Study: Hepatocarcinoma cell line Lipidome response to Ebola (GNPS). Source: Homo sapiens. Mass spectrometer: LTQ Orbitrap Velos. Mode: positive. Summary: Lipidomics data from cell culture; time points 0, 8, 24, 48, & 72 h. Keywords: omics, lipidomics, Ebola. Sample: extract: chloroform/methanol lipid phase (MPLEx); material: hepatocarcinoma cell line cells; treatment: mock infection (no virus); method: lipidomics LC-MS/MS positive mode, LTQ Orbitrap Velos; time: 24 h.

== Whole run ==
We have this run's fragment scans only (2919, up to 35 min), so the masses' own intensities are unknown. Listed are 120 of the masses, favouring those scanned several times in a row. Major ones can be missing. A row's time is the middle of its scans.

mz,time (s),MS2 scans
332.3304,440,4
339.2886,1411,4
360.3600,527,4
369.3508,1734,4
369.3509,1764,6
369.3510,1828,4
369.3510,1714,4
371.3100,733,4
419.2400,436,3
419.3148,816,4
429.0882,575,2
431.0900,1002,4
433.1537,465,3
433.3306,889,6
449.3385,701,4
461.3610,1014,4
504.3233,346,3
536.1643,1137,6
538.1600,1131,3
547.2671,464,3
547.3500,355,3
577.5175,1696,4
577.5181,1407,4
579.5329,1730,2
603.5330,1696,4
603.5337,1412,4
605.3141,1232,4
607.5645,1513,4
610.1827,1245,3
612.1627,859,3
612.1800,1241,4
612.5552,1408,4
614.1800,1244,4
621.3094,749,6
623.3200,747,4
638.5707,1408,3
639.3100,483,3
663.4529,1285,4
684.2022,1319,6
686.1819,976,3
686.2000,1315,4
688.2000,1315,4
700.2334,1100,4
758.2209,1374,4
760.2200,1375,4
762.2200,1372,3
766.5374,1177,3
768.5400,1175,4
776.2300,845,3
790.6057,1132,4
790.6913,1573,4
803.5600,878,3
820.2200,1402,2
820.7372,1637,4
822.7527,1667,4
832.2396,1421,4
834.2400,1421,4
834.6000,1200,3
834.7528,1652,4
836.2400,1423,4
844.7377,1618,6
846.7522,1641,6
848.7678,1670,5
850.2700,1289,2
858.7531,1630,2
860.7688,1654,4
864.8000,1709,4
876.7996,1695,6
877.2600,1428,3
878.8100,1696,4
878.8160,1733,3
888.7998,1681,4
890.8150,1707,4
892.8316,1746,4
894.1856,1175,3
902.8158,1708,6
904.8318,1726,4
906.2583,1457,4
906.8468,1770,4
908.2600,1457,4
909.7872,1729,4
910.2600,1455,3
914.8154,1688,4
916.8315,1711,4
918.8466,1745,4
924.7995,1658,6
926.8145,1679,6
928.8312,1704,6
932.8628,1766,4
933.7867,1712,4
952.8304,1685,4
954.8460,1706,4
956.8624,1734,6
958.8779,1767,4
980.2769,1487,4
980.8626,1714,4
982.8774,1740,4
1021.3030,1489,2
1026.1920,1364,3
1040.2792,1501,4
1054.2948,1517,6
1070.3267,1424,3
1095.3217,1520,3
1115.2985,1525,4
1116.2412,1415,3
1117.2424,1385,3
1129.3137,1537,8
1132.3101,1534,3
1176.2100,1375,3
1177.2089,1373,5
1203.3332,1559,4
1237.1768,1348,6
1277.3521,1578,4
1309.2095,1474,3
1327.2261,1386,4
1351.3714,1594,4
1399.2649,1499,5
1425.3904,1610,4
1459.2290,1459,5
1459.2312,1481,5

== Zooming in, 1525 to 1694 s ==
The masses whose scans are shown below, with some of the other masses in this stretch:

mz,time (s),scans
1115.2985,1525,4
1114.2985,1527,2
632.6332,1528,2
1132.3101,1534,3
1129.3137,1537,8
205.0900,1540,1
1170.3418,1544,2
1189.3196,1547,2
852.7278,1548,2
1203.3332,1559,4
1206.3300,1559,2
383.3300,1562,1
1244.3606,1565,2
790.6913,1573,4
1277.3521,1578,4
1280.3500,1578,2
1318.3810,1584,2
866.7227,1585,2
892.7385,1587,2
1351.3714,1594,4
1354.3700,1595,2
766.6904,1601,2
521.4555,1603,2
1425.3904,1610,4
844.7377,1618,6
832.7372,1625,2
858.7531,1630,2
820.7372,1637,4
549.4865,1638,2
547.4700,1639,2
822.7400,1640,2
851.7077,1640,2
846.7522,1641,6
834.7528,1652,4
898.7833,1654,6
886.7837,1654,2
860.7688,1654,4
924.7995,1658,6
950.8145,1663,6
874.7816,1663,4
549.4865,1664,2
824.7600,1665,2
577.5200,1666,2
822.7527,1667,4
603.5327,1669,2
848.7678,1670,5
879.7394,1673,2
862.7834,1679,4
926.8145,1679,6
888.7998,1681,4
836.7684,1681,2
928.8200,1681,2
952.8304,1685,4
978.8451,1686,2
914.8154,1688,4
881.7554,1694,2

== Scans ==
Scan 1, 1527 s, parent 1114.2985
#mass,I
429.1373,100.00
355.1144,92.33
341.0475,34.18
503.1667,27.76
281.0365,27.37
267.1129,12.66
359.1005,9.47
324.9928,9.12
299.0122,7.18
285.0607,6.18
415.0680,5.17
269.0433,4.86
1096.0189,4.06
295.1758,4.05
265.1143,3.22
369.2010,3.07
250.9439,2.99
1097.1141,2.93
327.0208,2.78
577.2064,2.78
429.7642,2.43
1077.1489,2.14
Likely siloxane background ion. A better scan would help confirm this.

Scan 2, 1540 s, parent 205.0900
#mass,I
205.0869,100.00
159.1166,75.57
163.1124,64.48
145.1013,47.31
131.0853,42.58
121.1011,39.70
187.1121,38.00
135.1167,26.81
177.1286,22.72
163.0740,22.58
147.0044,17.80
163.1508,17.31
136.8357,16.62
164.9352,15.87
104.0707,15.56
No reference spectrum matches. No formula scored well. Fragments with one fitting formula: 159.1166 C12H15+, 131.0853 C10H11+.

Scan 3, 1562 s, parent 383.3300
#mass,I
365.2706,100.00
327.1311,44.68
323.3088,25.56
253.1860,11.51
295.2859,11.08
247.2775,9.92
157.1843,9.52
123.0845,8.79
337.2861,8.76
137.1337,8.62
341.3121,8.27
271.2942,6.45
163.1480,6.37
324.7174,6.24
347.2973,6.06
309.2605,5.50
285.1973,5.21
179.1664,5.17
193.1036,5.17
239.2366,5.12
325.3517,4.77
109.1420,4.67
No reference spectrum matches. No formula scored well. Neutral losses: C2H4O2 to 323.3088. Fragments with one fitting formula: 163.1480 C12H19+.

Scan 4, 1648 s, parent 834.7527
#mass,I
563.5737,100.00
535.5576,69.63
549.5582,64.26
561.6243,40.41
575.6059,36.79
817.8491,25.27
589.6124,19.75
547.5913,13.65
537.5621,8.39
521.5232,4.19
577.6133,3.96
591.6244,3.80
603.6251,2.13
The ion is C52H100NO6+. A better scan would help confirm this.

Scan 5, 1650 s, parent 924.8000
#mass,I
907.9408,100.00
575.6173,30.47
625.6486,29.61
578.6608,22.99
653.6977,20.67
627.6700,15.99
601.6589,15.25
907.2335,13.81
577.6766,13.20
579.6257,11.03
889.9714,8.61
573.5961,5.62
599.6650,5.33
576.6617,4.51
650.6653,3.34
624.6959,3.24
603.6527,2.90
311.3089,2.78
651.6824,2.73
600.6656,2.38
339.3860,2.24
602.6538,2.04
The ion is C59H106NO6+.

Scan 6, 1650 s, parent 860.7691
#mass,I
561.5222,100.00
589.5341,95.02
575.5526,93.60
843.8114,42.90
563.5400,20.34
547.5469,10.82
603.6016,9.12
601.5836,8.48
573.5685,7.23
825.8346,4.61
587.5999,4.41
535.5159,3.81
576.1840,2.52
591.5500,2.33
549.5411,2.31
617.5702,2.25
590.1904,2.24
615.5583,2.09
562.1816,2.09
Best ion formula, uncertain: C54H102NO6+. A better scan would help confirm this.

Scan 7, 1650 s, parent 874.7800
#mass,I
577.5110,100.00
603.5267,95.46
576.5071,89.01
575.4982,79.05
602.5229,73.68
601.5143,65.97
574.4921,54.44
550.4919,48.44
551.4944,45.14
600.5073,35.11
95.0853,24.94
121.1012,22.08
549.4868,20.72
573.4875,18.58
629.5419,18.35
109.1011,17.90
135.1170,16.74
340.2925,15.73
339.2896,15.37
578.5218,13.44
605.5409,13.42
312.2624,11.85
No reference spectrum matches. No formula scored well. Fragments with one fitting formula: 135.1170 C10H15+, 121.1012 C9H13+, 109.1011 C8H13+, 95.0853 C7H11+.

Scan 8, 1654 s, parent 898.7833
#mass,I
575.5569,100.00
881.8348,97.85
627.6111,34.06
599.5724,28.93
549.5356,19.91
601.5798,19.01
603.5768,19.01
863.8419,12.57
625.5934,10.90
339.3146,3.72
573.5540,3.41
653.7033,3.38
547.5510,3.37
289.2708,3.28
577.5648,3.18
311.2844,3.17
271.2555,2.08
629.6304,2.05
Best ion formula, uncertain: C57H104NO6+. A better scan would help confirm this.

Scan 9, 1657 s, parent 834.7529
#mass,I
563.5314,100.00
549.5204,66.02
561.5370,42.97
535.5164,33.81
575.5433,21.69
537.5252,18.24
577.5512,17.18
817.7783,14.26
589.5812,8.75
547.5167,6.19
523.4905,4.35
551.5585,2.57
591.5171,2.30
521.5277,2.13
Best ion formula, uncertain: C52H100NO6+. A better scan would help confirm this.

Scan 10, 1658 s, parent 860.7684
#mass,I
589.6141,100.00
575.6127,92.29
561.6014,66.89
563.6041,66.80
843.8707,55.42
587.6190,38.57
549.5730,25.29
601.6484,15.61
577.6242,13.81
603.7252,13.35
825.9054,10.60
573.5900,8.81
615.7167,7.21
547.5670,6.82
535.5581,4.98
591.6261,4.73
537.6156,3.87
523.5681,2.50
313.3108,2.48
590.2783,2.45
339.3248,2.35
Best ion formula, uncertain: C54H102NO6+.

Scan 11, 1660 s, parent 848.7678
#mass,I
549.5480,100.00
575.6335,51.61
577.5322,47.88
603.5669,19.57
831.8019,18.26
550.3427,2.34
The ion is C53H102NO6+. A better scan would help confirm this.

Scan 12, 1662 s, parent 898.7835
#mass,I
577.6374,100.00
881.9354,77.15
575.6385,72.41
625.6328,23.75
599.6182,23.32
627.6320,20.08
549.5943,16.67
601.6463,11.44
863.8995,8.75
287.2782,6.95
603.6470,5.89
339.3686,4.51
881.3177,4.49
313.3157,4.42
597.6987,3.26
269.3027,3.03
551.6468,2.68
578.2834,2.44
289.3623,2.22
Best ion formula, uncertain: C57H104NO6+.

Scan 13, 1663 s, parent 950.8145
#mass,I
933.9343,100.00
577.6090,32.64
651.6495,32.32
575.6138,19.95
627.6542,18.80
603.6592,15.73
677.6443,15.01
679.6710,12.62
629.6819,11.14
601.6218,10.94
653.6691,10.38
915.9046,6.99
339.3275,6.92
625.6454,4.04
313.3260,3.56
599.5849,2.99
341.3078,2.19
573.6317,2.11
Best ion formula, uncertain: C61H108NO6+.

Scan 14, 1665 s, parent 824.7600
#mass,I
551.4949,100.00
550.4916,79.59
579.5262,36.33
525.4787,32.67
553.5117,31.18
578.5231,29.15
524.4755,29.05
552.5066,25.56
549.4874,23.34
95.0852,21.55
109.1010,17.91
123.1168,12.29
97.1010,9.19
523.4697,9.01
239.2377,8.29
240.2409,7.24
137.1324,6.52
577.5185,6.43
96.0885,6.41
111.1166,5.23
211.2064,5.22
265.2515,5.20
Best ion formula, uncertain: C51H100NO6+. What was isolated is the M+2 isotope of that ion.

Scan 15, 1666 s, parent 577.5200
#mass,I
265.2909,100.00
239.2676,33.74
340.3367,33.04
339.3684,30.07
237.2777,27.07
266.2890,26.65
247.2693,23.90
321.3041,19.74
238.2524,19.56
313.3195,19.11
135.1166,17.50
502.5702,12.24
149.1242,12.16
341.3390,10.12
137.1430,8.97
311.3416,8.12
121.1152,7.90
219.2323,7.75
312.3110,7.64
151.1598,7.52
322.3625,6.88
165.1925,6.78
Best ion formula, uncertain: C37H69O4+. A better scan would help confirm this.

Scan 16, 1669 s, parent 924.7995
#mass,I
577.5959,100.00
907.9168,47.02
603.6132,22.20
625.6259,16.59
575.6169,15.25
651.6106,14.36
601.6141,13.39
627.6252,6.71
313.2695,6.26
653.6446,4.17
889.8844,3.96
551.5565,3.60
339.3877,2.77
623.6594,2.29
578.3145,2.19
The ion is C59H106NO6+. A better scan would help confirm this.

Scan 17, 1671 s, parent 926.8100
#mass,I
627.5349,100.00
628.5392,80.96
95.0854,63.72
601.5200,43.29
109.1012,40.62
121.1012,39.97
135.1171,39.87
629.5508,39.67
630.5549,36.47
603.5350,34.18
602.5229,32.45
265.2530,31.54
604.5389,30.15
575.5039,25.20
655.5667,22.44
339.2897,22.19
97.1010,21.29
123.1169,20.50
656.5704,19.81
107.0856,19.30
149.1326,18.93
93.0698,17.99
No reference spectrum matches. No formula scored well. Fragments with one fitting formula: 149.1326 C11H17+, 135.1171 C10H15+, 123.1169 C9H15+, 121.1012 C9H13+, 109.1012 C8H13+, 107.0856 C8H11+, 97.1010 C7H13+, 95.0854 C7H11+, 93.0698 C7H9+.

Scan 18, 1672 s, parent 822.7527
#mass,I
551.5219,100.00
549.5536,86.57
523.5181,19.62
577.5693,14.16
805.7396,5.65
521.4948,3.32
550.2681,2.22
Best ion formula, uncertain: C51H100NO6+. A better scan would help confirm this.

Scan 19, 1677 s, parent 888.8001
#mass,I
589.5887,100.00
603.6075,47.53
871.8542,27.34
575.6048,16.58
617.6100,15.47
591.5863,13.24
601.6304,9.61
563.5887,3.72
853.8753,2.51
The ion is C56H106NO6+. A better scan would help confirm this.

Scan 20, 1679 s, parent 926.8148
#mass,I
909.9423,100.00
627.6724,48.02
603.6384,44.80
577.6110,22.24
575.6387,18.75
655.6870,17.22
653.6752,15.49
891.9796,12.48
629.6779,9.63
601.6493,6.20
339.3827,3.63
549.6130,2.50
Best ion formula, uncertain: C59H108NO6+.

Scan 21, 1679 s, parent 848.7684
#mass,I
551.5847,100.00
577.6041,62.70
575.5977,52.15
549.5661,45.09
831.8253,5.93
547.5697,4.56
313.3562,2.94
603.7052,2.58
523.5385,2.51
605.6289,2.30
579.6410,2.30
The ion is C53H102NO6+. A better scan would help confirm this.

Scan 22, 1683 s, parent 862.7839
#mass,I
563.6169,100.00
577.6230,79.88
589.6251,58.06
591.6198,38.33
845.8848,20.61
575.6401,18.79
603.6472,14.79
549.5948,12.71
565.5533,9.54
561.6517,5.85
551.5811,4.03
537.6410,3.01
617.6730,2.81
Best ion formula, uncertain: C54H104NO6+.

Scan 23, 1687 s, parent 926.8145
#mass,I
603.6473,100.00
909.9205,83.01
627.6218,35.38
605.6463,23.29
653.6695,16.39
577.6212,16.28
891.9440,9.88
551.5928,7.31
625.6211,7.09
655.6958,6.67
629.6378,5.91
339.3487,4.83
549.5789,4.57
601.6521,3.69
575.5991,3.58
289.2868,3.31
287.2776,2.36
Best ion formula, uncertain: C59H108NO6+.

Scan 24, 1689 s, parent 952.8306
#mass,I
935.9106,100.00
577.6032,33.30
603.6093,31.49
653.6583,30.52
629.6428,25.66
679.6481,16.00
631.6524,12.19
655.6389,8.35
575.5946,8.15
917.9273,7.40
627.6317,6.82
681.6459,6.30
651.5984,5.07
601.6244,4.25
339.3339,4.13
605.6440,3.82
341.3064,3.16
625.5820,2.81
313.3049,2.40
Best ion formula, uncertain: C61H110NO6+.

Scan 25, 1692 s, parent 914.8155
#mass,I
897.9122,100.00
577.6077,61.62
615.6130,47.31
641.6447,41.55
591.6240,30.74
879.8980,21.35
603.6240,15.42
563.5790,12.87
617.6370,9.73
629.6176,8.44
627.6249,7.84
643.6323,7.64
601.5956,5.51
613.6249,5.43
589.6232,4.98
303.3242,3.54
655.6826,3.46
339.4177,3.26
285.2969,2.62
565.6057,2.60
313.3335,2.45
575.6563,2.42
Best ion formula, uncertain: C58H108NO6+.

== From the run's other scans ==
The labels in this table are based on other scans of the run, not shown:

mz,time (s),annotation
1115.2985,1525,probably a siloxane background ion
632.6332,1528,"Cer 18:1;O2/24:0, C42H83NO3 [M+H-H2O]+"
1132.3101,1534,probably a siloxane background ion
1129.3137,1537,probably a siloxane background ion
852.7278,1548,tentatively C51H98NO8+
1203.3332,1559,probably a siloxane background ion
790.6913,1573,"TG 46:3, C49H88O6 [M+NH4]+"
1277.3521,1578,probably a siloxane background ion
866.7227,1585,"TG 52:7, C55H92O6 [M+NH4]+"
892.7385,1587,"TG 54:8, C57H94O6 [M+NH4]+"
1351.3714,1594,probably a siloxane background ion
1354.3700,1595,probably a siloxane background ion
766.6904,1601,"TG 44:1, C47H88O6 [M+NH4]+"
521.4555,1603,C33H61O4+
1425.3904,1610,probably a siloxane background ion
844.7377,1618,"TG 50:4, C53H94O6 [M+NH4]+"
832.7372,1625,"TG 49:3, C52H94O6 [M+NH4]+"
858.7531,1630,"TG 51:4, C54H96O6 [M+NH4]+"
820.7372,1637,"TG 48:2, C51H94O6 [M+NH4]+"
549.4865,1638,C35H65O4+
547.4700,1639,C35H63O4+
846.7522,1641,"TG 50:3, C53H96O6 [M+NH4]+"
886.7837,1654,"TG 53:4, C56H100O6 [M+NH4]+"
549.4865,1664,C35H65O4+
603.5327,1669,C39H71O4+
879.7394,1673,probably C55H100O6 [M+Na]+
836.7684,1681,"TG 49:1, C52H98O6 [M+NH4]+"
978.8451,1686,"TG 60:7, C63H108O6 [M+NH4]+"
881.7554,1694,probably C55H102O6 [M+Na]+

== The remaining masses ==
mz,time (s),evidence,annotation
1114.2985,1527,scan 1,probably a siloxane background ion
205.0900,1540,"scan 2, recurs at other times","not assigned (perhaps background, or a peak's tail)"
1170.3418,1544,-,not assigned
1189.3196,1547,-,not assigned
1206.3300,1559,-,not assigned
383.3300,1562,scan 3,not assigned
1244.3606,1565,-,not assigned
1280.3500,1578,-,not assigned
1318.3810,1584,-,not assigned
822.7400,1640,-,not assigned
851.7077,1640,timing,probably [M+Na]+ of the molecule that gives 846.7522 (TG 50:3)
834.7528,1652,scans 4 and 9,probably C52H100NO6+
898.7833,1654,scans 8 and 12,tentatively C57H104NO6+
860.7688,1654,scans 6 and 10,tentatively C54H102NO6+
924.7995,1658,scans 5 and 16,probably C59H106NO6+
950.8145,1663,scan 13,tentatively C61H108NO6+
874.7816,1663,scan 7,not assigned
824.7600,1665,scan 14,perhaps an isotope peak of C51H100NO6+
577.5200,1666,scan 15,tentatively C37H69O4+
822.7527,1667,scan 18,tentatively C51H100NO6+
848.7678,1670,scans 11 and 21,probably C53H102NO6+
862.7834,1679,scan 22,tentatively C54H104NO6+
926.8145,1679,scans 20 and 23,tentatively C59H108NO6+
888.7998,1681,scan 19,probably C56H106NO6+
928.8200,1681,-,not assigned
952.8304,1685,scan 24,tentatively C61H110NO6+
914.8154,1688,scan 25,tentatively C58H108NO6+

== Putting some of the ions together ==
- At 1641 s, 2 masses probably come from one molecule, TG 50:3 (C53H96O6): 846.7522 [M+NH4]+ and 851.7077 [M+Na]+.